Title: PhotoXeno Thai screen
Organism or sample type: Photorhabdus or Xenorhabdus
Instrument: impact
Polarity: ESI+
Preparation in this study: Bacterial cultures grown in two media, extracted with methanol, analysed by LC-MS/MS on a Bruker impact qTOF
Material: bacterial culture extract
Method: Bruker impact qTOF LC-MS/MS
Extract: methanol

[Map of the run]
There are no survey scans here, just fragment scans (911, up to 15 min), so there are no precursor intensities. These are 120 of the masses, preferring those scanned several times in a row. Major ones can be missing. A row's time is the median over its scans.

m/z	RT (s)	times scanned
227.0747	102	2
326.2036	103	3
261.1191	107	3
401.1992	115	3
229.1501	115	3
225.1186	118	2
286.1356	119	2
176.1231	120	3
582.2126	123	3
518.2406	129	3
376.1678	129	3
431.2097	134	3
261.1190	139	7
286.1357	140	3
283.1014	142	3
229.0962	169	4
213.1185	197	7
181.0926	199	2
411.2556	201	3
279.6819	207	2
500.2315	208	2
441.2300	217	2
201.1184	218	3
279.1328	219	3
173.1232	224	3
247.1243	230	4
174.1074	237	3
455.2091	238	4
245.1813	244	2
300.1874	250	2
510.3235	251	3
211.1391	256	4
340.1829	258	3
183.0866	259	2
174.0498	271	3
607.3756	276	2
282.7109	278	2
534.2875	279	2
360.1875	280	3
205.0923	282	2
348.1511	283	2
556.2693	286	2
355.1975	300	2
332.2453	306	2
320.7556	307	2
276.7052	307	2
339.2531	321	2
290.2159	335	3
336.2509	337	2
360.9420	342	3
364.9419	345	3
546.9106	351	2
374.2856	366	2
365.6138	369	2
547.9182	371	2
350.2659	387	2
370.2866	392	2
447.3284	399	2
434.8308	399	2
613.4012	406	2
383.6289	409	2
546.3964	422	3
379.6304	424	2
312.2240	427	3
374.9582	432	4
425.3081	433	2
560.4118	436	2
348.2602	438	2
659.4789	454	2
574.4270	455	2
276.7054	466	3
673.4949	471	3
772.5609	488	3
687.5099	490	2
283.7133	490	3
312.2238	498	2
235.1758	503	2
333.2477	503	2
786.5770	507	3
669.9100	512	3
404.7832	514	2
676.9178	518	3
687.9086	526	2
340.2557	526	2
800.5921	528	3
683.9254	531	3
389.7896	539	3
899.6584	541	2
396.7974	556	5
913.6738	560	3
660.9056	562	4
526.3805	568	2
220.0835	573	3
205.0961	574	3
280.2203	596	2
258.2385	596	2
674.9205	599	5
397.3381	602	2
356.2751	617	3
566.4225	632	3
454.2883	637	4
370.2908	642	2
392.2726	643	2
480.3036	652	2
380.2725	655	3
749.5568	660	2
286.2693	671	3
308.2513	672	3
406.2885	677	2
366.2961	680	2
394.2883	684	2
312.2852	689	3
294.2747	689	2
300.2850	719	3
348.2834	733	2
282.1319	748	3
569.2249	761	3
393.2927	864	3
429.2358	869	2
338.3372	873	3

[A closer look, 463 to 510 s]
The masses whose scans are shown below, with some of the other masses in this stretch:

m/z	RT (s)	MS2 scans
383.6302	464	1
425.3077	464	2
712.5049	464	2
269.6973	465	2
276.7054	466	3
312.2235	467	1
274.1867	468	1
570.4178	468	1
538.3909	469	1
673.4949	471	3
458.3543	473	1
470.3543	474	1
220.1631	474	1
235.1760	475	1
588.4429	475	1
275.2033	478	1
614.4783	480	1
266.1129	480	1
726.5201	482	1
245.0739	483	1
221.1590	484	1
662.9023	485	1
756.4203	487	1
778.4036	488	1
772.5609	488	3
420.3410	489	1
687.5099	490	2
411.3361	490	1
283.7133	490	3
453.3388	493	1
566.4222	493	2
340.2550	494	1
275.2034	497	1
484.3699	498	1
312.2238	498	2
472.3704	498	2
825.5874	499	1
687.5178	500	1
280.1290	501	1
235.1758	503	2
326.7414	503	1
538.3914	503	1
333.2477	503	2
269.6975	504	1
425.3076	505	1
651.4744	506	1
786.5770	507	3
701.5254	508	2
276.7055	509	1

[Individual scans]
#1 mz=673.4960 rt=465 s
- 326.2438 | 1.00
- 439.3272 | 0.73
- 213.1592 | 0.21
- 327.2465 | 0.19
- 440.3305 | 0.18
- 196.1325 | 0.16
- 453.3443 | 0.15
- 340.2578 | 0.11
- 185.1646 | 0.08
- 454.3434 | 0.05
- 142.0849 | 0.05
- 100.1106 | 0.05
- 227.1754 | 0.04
Likely formula C37H64N6O5 ([M+H]+, ion C37H65N6O5+). (p = 0.96).
Possible structures for C37H64N6O5 [M+H]+ (probability): CNC(C(=O)NC(C(=O)N(C)C(C(=O)N(C)C(C(=O)N(C)C(C(=O)NCCc1ccccc1)C(C)C)C(C)C)C(C)C)C(C)C)C(C)C (0.50); none of these (0.50)
Peaks: m/z 100.1106 C6H14N+; m/z 142.0849 C7H12NO2+; m/z 185.1646 C10H21N2O+; m/z 196.1325 C11H18NO2+; m/z 213.1592 C11H21N2O2+; m/z 454.3434 C28H44N3O2+

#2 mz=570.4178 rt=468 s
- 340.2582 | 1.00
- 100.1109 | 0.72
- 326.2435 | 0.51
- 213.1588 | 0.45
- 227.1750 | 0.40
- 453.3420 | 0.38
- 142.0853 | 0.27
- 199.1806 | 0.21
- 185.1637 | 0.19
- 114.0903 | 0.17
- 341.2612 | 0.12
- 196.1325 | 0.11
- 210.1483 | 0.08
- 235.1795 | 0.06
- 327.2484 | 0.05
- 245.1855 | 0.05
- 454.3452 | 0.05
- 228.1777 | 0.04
Likely formula C29H55N5O6 ([M+H]+, ion C29H56N5O6+). (p = 0.97). Likely class: Carboxylic acids and derivatives.
Peaks: m/z 100.1109 C6H14N+; m/z 114.0903 C6H12NO+; m/z 142.0853 C7H12NO2+; m/z 185.1637 C10H21N2O+; m/z 196.1325 C11H18NO2+; m/z 199.1806 C11H23N2O+; m/z 210.1483 C12H20NO2+; m/z 213.1588 C11H21N2O2+; m/z 227.1750 C12H23N2O2+; m/z 235.1795 C14H23N2O+; m/z 245.1855 C12H25N2O3+; m/z 326.2435 C17H32N3O3+; m/z 340.2582 C18H34N3O3+; m/z 453.3420 C24H45N4O4+

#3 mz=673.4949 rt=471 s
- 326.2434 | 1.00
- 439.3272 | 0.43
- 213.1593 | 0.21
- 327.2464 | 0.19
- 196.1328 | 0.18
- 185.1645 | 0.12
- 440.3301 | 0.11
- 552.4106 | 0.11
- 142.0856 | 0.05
Likely formula C37H64N6O5 ([M+H]+, ion C37H65N6O5+). (p = 0.98). Likely class: Carboxylic acids and derivatives.
Possible structures for C37H64N6O5 [M+H]+ (probability): CNC(C(=O)NC(C(=O)N(C)C(C(=O)N(C)C(C(=O)N(C)C(C(=O)NCCc1ccccc1)C(C)C)C(C)C)C(C)C)C(C)C)C(C)C (0.50); none of these (0.50)
Peaks: m/z 142.0856 C7H12NO2+; m/z 185.1645 C10H21N2O+; m/z 196.1328 C11H18NO2+; m/z 213.1593 C11H21N2O2+

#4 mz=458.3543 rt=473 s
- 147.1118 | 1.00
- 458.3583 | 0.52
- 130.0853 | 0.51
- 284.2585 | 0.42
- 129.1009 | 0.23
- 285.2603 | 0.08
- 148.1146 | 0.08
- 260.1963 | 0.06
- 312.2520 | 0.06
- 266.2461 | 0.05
Likely formula C24H47N3O5 ([M+H]+, ion C24H48N3O5+). (p = 0.97).
Possible structures for C24H47N3O5 [M+H]+ (probability): CCCCCCCCCC(O)CC(=O)NC(C(=O)NC(CCCCN)C(=O)O)C(C)CC (in silico) (0.09); CCCCCCCCCC(O)CC(=O)NC(CC(C)C)C(=O)NC(CCCCN)C(=O)O (in silico) (0.06); none of these (0.85)
Peaks: m/z 130.0853 C6H12NO2+; m/z 147.1118 C6H15N2O2+; m/z 260.1963 C12H26N3O3+; m/z 266.2461 C17H32NO+; m/z 284.2585 C17H34NO2+; m/z 312.2520 C18H34NO3+; m/z 458.3583 C24H48N3O5+ (precursor)

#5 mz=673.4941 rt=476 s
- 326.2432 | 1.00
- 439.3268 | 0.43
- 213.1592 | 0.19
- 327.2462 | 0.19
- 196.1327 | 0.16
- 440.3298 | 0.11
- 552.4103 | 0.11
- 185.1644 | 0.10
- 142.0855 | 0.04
Likely formula C37H64N6O5 ([M+H]+, ion C37H65N6O5+). (p = 0.98). Likely class: Carboxylic acids and derivatives.
Possible structures for C37H64N6O5 [M+H]+ (probability): CNC(C(=O)NC(C(=O)N(C)C(C(=O)N(C)C(C(=O)N(C)C(C(=O)NCCc1ccccc1)C(C)C)C(C)C)C(C)C)C(C)C)C(C)C (0.50); none of these (0.50)
Peaks: m/z 142.0855 C7H12NO2+; m/z 185.1644 C10H21N2O+; m/z 196.1327 C11H18NO2+; m/z 213.1592 C11H21N2O2+

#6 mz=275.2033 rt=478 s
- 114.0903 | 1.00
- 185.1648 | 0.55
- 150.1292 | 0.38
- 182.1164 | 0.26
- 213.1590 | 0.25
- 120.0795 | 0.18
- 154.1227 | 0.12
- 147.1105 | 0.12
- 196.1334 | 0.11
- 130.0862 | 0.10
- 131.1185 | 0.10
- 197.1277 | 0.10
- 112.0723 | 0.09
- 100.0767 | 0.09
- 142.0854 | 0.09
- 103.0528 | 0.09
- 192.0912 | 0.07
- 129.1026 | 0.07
By mass alone: 147.1105 C6H15N2O2+. Formula: undetermined. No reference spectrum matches.

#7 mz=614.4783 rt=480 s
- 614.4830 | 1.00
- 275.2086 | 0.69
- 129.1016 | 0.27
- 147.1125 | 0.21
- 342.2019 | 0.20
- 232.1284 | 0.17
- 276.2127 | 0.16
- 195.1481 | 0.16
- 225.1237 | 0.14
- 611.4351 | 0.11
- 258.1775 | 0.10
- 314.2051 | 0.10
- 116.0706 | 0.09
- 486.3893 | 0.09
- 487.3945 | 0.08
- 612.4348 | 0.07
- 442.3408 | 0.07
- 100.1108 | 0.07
Likely formula C32H63N5O6 ([M+H]+, ion C32H64N5O6+). This scan alone may not settle the call. (p = 0.84).
Peaks: m/z 100.1108 C6H14N+; m/z 116.0706 C5H10NO2+; m/z 147.1125 C6H15N2O2+; m/z 195.1481 C11H19N2O+; m/z 232.1284 C9H18N3O4+; m/z 258.1775 C12H24N3O3+; m/z 342.2019 C16H28N3O5+; m/z 614.4830 C32H64N5O6+ (precursor)

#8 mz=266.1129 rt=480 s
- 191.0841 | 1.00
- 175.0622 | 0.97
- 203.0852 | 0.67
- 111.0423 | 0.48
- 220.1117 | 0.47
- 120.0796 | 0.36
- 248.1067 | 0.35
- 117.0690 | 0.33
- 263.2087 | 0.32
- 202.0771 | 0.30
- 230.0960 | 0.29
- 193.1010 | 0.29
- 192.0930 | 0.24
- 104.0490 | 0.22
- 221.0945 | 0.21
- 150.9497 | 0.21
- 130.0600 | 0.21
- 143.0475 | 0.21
Likely formula C17H15NO2 ([M+H]+, ion C17H16NO2+). This scan alone may not settle the call. (p = 0.74).
Peaks: m/z 104.0490 C7H6N+; m/z 111.0423 C6H7O2+; m/z 117.0690 C9H9+; m/z 120.0796 C8H10N+; m/z 143.0475 C10H7O+; m/z 191.0841 C15H11+ (loss of C2H5NO2); m/z 193.1010 C15H13+ (loss of C2H3NO2); m/z 203.0852 C16H11+ (loss of CH5NO2); m/z 220.1117 C16H14N+ (loss of CH2O2); m/z 221.0945 C16H13O+ (loss of CH3NO); m/z 230.0960 C17H12N+ (loss of 2 H2O); m/z 248.1067 C17H14NO+ (loss of H2O)

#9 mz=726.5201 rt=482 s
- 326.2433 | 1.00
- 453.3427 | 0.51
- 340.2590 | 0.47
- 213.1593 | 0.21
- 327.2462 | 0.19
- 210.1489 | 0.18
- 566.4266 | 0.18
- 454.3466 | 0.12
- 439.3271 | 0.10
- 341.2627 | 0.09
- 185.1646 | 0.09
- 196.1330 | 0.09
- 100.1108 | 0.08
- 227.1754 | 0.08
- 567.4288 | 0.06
Likely formula C40H67N7O5 ([M+H]+, ion C40H68N7O5+). (p = 0.75).
Peaks: m/z 100.1108 C6H14N+; m/z 185.1646 C10H21N2O+; m/z 196.1330 C11H18NO2+; m/z 210.1489 C12H20NO2+; m/z 213.1593 C11H21N2O2+

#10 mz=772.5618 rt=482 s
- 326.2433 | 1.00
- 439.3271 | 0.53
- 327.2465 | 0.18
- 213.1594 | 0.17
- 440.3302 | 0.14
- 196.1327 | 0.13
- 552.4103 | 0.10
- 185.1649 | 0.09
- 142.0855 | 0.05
Likely formula C42H73N7O6 ([M+H]+, ion C42H74N7O6+). (p = 0.95).
Possible structures for C42H73N7O6 [M+H]+ (probability): Rhabdopeptide O, CNC(C(=O)NC(C(=O)N(C)C(C(=O)N(C)C(C(=O)NC(C(=O)N(C)C(C(=O)NCCc1ccccc1)C(C)C)C(C)C)C(C)C)C(C)C)C(C)C)C(C)C (0.12); CNC(C(=O)NC(C(=O)N(C)C(C(=O)N(C)C(C(=O)N(C)C(C(=O)NC(C(=O)NCCc1ccccc1)C(C)C)C(C)C)C(C)C)C(C)C)C(C)C)C(C)C (in silico) (0.06); none of these (0.82)
Peaks: m/z 142.0855 C7H12NO2+; m/z 185.1649 C10H21N2O+; m/z 196.1327 C11H18NO2+; m/z 213.1594 C11H21N2O2+

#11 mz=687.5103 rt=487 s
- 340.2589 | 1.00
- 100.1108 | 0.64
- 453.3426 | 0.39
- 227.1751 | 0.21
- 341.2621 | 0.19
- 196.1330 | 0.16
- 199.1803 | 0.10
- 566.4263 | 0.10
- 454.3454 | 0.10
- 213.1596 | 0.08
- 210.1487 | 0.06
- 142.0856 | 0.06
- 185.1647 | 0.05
Likely formula C38H66N6O5 ([M+H]+, ion C38H67N6O5+). (p = 0.94). Likely class: Carboxylic acids and derivatives.
Possible structures for C38H66N6O5 [M+H]+ (probability): CC(C)C(NC(=O)C(C(C)C)N(C)C)C(=O)N(C)C(C(=O)N(C)C(C(=O)N(C)C(C(=O)NCCc1ccccc1)C(C)C)C(C)C)C(C)C (in silico) (0.12); CNC(CC(C)C)C(=O)NC(C(=O)N(C)C(C(=O)N(C)C(C(=O)N(C)C(C(=O)NCCc1ccccc1)C(C)C)C(C)C)C(C)C)C(C)C (0.10); none of these (0.78)
Peaks: m/z 100.1108 C6H14N+; m/z 142.0856 C7H12NO2+; m/z 185.1647 C10H21N2O+; m/z 196.1330 C11H18NO2+; m/z 199.1803 C11H23N2O+; m/z 210.1487 C12H20NO2+; m/z 213.1596 C11H21N2O2+; m/z 227.1751 C12H23N2O2+

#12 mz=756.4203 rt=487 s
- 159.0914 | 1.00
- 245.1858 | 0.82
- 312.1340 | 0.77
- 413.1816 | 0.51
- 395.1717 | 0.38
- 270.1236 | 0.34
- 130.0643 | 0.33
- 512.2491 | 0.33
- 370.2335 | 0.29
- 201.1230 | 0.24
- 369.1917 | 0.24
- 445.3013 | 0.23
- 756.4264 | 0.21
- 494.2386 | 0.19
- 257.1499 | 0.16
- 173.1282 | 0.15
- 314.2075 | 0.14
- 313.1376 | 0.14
[M+H]+ of C38H57N7O9; a weak lead is CCC(C)C1NC(=O)C(C(C)C)NC(=O)C(C(C)O)NC(=O)C(Cc2c[nH]c3ccccc23)NC(=O)C(NC(C)=O)C(C)OC(=O)C(CC(C)C)NC1=O or something close to it. (p = 0.52).
Possible structures for C38H57N7O9 [M+H]+ (probability): CCC(C)C1NC(=O)C(C(C)C)NC(=O)C(C(C)O)NC(=O)C(Cc2c[nH]c3ccccc23)NC(=O)C(NC(C)=O)C(C)OC(=O)C(CC(C)C)NC1=O (0.38); none of these (0.62)
Peaks: m/z 130.0643 C9H8N+; m/z 159.0914 C10H11N2+; m/z 173.1282 C8H17N2O2+; m/z 201.1230 C9H17N2O3+; m/z 756.4264 C38H58N7O9+ (precursor)

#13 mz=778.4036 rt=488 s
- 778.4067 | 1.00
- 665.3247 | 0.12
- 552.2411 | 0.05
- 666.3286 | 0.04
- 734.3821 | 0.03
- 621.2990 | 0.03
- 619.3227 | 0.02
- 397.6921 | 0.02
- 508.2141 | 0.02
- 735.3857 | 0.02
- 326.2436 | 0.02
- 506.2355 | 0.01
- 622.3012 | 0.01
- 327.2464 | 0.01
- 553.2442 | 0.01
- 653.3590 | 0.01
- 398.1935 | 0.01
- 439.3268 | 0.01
Appears at about the same time as scan 12, and together they fit one molecule, C38H57N7O9, as [M+H]+ there and [M+Na]+ here. So this ion is probably C38H57N7NaO9+.

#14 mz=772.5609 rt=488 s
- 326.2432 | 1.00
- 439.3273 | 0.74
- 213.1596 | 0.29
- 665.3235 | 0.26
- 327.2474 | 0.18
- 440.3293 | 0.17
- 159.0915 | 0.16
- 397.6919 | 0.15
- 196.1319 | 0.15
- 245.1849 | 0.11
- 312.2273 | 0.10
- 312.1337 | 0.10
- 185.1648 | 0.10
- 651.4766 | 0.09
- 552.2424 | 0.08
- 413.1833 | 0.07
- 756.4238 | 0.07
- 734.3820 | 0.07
Likely formula C42H73N7O6 ([M+H]+, ion C42H74N7O6+). (p = 0.89).
Possible structures for C42H73N7O6 [M+H]+ (probability): Rhabdopeptide O, CNC(C(=O)NC(C(=O)N(C)C(C(=O)N(C)C(C(=O)NC(C(=O)N(C)C(C(=O)NCCc1ccccc1)C(C)C)C(C)C)C(C)C)C(C)C)C(C)C)C(C)C (0.12); CNC(C(=O)NC(C(=O)N(C)C(C(=O)N(C)C(C(=O)N(C)C(C(=O)NC(C(=O)NCCc1ccccc1)C(C)C)C(C)C)C(C)C)C(C)C)C(C)C)C(C)C (in silico) (0.06); none of these (0.82)
Peaks: m/z 159.0915 C10H11N2+; m/z 185.1648 C10H21N2O+; m/z 196.1319 C11H18NO2+; m/z 213.1596 C11H21N2O2+; m/z 245.1849 C12H25N2O3+

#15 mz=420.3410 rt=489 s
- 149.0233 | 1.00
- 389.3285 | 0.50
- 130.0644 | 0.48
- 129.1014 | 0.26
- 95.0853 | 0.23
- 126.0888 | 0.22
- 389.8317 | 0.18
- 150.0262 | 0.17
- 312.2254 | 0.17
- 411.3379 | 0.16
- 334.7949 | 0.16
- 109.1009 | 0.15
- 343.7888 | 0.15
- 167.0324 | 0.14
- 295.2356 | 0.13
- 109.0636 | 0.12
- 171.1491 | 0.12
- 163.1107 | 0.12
Formula: undetermined. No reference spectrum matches.

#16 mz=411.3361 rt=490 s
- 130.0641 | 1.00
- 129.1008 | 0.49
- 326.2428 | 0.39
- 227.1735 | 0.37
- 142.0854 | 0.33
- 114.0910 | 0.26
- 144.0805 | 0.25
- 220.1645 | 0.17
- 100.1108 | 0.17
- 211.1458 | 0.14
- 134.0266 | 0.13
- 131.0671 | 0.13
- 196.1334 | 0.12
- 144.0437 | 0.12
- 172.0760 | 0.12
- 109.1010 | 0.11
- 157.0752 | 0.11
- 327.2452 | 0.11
By mass alone: 100.1108 C6H14N+. Formula: undetermined. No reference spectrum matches.

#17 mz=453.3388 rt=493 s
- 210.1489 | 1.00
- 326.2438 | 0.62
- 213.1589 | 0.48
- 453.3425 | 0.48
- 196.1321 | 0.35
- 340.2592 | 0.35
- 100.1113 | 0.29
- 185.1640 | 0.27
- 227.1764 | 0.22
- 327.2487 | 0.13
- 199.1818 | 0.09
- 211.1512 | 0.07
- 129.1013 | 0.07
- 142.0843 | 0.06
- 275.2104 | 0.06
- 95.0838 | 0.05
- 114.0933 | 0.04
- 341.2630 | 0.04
Best ion formula, uncertain: C24H45N4O4+. (p = 0.55).
Peaks: m/z 95.0838 C7H11+; m/z 100.1113 C6H14N+; m/z 142.0843 C7H12NO2+; m/z 185.1640 C10H21N2O+; m/z 196.1321 C11H18NO2+; m/z 210.1489 C12H20NO2+; m/z 213.1589 C11H21N2O2+; m/z 275.2104 C17H27N2O+; m/z 453.3425 C24H45N4O4+ (precursor)

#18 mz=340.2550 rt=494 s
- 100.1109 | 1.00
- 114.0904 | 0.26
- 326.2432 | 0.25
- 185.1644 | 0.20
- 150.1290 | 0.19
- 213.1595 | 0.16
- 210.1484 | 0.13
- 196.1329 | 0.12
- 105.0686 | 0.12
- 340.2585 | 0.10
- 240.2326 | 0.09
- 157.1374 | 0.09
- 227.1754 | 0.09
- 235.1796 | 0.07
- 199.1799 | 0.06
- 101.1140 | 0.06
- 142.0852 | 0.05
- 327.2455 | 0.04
By mass alone: 100.1109 C6H14N+. Formula candidates: C18H34N3O3+, score 0.11. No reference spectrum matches.

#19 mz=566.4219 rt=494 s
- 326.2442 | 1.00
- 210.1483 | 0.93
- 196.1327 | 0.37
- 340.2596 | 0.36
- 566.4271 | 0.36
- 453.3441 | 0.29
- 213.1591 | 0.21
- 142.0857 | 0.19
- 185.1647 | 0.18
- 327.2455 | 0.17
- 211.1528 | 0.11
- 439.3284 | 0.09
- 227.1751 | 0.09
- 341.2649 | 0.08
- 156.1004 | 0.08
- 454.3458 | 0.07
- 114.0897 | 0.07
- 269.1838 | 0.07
Best ion formula, uncertain: C30H56N5O5+. (p = 0.61).
Peaks: m/z 114.0897 C6H12NO+; m/z 142.0857 C7H12NO2+; m/z 156.1004 C8H14NO2+; m/z 185.1647 C10H21N2O+; m/z 196.1327 C11H18NO2+; m/z 210.1483 C12H20NO2+; m/z 213.1591 C11H21N2O2+; m/z 227.1751 C12H23N2O2+; m/z 269.1838 C14H25N2O3+; m/z 326.2442 C17H32N3O3+; m/z 340.2596 C18H34N3O3+; m/z 566.4271 C30H56N5O5+ (precursor)

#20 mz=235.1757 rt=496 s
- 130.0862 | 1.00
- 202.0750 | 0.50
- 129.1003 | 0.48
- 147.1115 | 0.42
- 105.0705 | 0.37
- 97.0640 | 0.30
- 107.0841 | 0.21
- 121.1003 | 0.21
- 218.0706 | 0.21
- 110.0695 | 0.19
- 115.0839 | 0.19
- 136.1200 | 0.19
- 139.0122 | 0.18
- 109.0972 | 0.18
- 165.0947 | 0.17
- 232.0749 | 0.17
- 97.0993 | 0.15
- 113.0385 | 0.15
By mass alone: 97.0993 C7H13+. Formula: undetermined. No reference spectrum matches.

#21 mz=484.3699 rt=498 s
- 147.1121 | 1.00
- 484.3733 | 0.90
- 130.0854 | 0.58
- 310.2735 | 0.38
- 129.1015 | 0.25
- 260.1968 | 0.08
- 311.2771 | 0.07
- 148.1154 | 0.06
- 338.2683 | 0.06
Likely formula C26H49N3O5 ([M+H]+, ion C26H50N3O5+). (p = 0.85).
Peaks: m/z 130.0854 C6H12NO2+; m/z 147.1121 C6H15N2O2+; m/z 310.2735 C19H36NO2+; m/z 338.2683 C20H36NO3+; m/z 484.3733 C26H50N3O5+ (precursor)

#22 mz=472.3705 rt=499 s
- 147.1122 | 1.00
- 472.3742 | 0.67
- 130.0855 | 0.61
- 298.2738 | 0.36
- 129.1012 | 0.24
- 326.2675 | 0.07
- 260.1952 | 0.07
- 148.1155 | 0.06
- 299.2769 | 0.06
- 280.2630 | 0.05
Likely formula C25H49N3O5 ([M+H]+, ion C25H50N3O5+). (p = 0.99).
Peaks: m/z 130.0855 C6H12NO2+; m/z 147.1122 C6H15N2O2+; m/z 260.1952 C12H26N3O3+; m/z 280.2630 C18H34NO+; m/z 298.2738 C18H36NO2+; m/z 326.2675 C19H36NO3+; m/z 472.3742 C25H50N3O5+ (precursor)

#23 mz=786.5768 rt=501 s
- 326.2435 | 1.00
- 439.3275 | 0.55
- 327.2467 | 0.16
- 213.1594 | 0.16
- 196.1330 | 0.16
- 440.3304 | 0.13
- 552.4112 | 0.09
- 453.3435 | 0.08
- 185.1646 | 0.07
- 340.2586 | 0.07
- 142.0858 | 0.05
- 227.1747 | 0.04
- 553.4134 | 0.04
[M+H]+ of C43H75N7O6; a weak lead is CNC(C(=O)NC(C(=O)N(C)C(C(=O)N(C)C(C(=O)N(C)C(C(=O)N(C)C(C(=O)NCCc1ccccc1)C(C)C)C(C)C)C(C)C)C(C)C)C(C)C)C(C)C or something close to it. (p = 0.51). Likely class: Carboxylic acids and derivatives.
Possible structures for C43H75N7O6 [M+H]+ (probability): CNC(C(=O)NC(C(=O)N(C)C(C(=O)N(C)C(C(=O)N(C)C(C(=O)N(C)C(C(=O)NCCc1ccccc1)C(C)C)C(C)C)C(C)C)C(C)C)C(C)C)C(C)C (0.33); CC(C)C(N)C(=O)N(C)C(C(=O)N(C)C(C(=O)N(C)C(C(=O)N(C)C(C(=O)N(C)C(C(=O)NCCc1ccccc1)C(C)C)C(C)C)C(C)C)C(C)C)C(C)C (in silico) (0.04); none of these (0.63)
Peaks: m/z 142.0858 C7H12NO2+; m/z 185.1646 C10H21N2O+; m/z 196.1330 C11H18NO2+; m/z 213.1594 C11H21N2O2+; m/z 227.1747 C12H23N2O2+

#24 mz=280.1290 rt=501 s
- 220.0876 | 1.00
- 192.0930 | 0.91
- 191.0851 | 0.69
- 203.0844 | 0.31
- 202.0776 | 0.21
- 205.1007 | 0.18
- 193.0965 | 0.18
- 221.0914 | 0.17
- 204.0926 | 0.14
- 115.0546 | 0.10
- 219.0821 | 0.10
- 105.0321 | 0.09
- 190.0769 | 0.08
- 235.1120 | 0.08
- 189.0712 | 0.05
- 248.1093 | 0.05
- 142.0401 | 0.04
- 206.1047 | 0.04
Probably not a sample metabolite as such: calcium adduct ion, CaC12H25O3Na+. (p = 0.56)

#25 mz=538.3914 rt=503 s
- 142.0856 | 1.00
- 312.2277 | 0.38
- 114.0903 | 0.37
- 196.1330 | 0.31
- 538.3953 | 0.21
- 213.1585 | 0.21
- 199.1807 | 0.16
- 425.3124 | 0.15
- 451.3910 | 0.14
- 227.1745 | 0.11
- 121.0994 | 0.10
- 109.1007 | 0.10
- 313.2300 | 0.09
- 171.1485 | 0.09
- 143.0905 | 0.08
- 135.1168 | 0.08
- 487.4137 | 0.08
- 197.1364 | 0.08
Best ion formula, uncertain: C28H52N5O5+. (p = 0.61).
Peaks: m/z 109.1007 C8H13+; m/z 114.0903 C6H12NO+; m/z 121.0994 C9H13+; m/z 135.1168 C10H15+; m/z 142.0856 C7H12NO2+; m/z 171.1485 C9H19N2O+; m/z 196.1330 C11H18NO2+; m/z 199.1807 C11H23N2O+; m/z 213.1585 C11H21N2O2+; m/z 227.1745 C12H23N2O2+; m/z 312.2277 C16H30N3O3+; m/z 451.3910 C27H51N2O3+ (loss of CHN3O2); m/z 538.3953 C28H52N5O5+ (precursor)

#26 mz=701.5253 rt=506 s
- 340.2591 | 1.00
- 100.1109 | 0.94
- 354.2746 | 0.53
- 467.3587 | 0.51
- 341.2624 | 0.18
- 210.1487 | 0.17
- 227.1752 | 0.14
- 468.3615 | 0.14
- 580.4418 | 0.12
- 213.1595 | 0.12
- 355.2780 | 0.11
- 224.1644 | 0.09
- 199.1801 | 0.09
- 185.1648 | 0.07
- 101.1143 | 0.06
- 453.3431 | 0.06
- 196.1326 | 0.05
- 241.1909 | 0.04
[M+H]+ of C39H68N6O5; probably Rhabdopeptide 700.5, CNC(C(=O)N(C)C(CC(C)C)C(=O)N(C)C(C(=O)N(C)C(C(=O)N(C)C(C(=O)NCCc1ccccc1)C(C)C)C(C)C)C(C)C)C(C)C or a near isomer. (p = 0.78). Likely class: Carboxylic acids and derivatives.
Peaks: m/z 100.1109 C6H14N+; m/z 185.1648 C10H21N2O+; m/z 196.1326 C11H18NO2+; m/z 199.1801 C11H23N2O+; m/z 210.1487 C12H20NO2+; m/z 213.1595 C11H21N2O2+; m/z 224.1644 C13H22NO2+; m/z 227.1752 C12H23N2O2+

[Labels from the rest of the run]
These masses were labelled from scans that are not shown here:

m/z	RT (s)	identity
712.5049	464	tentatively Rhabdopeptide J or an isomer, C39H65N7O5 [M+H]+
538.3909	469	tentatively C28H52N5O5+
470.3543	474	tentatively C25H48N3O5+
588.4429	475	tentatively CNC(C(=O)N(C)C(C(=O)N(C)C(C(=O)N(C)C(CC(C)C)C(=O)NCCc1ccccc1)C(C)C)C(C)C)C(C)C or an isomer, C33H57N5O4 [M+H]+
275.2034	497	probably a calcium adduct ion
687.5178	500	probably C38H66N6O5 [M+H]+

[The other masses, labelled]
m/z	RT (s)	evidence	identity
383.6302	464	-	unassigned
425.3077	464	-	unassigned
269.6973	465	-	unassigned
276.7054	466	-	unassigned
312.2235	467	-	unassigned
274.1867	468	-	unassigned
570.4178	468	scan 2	probably C29H55N5O6 [M+H]+
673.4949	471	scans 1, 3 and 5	probably C37H64N6O5 [M+H]+
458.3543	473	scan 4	probably C24H47N3O5 [M+H]+
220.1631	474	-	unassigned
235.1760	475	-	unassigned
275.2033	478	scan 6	unassigned
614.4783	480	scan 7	probably C32H63N5O6 [M+H]+
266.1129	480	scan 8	probably C17H15NO2 [M+H]+
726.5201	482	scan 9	probably C40H67N7O5 [M+H]+
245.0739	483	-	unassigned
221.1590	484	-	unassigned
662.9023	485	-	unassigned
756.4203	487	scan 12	tentatively CCC(C)C1NC(=O)C(C(C)C)NC(=O)C(C(C)O)NC(=O)C(Cc2c[nH]c3ccccc23)NC(=O)C(NC(C)=O)C(C)OC(=O)C(CC(C)C)NC1=O or an isomer, C38H57N7O9 [M+H]+
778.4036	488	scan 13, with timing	probably [M+Na]+ of the molecule that gives 756.4203 (C38H57N7O9)
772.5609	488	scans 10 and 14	probably C42H73N7O6 [M+H]+
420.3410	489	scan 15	unassigned
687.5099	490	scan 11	probably C38H66N6O5 [M+H]+
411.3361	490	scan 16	unassigned
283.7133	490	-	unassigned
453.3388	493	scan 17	tentatively C24H45N4O4+
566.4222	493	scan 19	tentatively C30H56N5O5+
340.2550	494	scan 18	unassigned
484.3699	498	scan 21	probably C26H49N3O5 [M+H]+
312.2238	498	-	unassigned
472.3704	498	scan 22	probably C25H49N3O5 [M+H]+
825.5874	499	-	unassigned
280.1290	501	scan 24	probably a calcium adduct ion
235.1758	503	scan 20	unassigned
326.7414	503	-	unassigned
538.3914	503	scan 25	tentatively C28H52N5O5+
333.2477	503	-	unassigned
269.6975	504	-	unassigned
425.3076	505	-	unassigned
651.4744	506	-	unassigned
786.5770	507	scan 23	tentatively CNC(C(=O)NC(C(=O)N(C)C(C(=O)N(C)C(C(=O)N(C)C(C(=O)N(C)C(C(=O)NCCc1ccccc1)C(C)C)C(C)C)C(C)C)C(C)C)C(C)C)C(C)C or an isomer, C43H75N7O6 [M+H]+
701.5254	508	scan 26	likely Rhabdopeptide 700.5 or an isomer, C39H68N6O5 [M+H]+
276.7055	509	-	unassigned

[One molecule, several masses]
- At 487 s, 2 masses probably come from one molecule, tentatively CCC(C)C1NC(=O)C(C(C)C)NC(=O)C(C(C)O)NC(=O)C(Cc2c[nH]c3ccccc23)NC(=O)C(NC(C)=O)C(C)OC(=O)C(CC(C)C)NC1=O or an isomer (C38H57N7O9): 756.4203 [M+H]+ and 778.4036 [M+Na]+.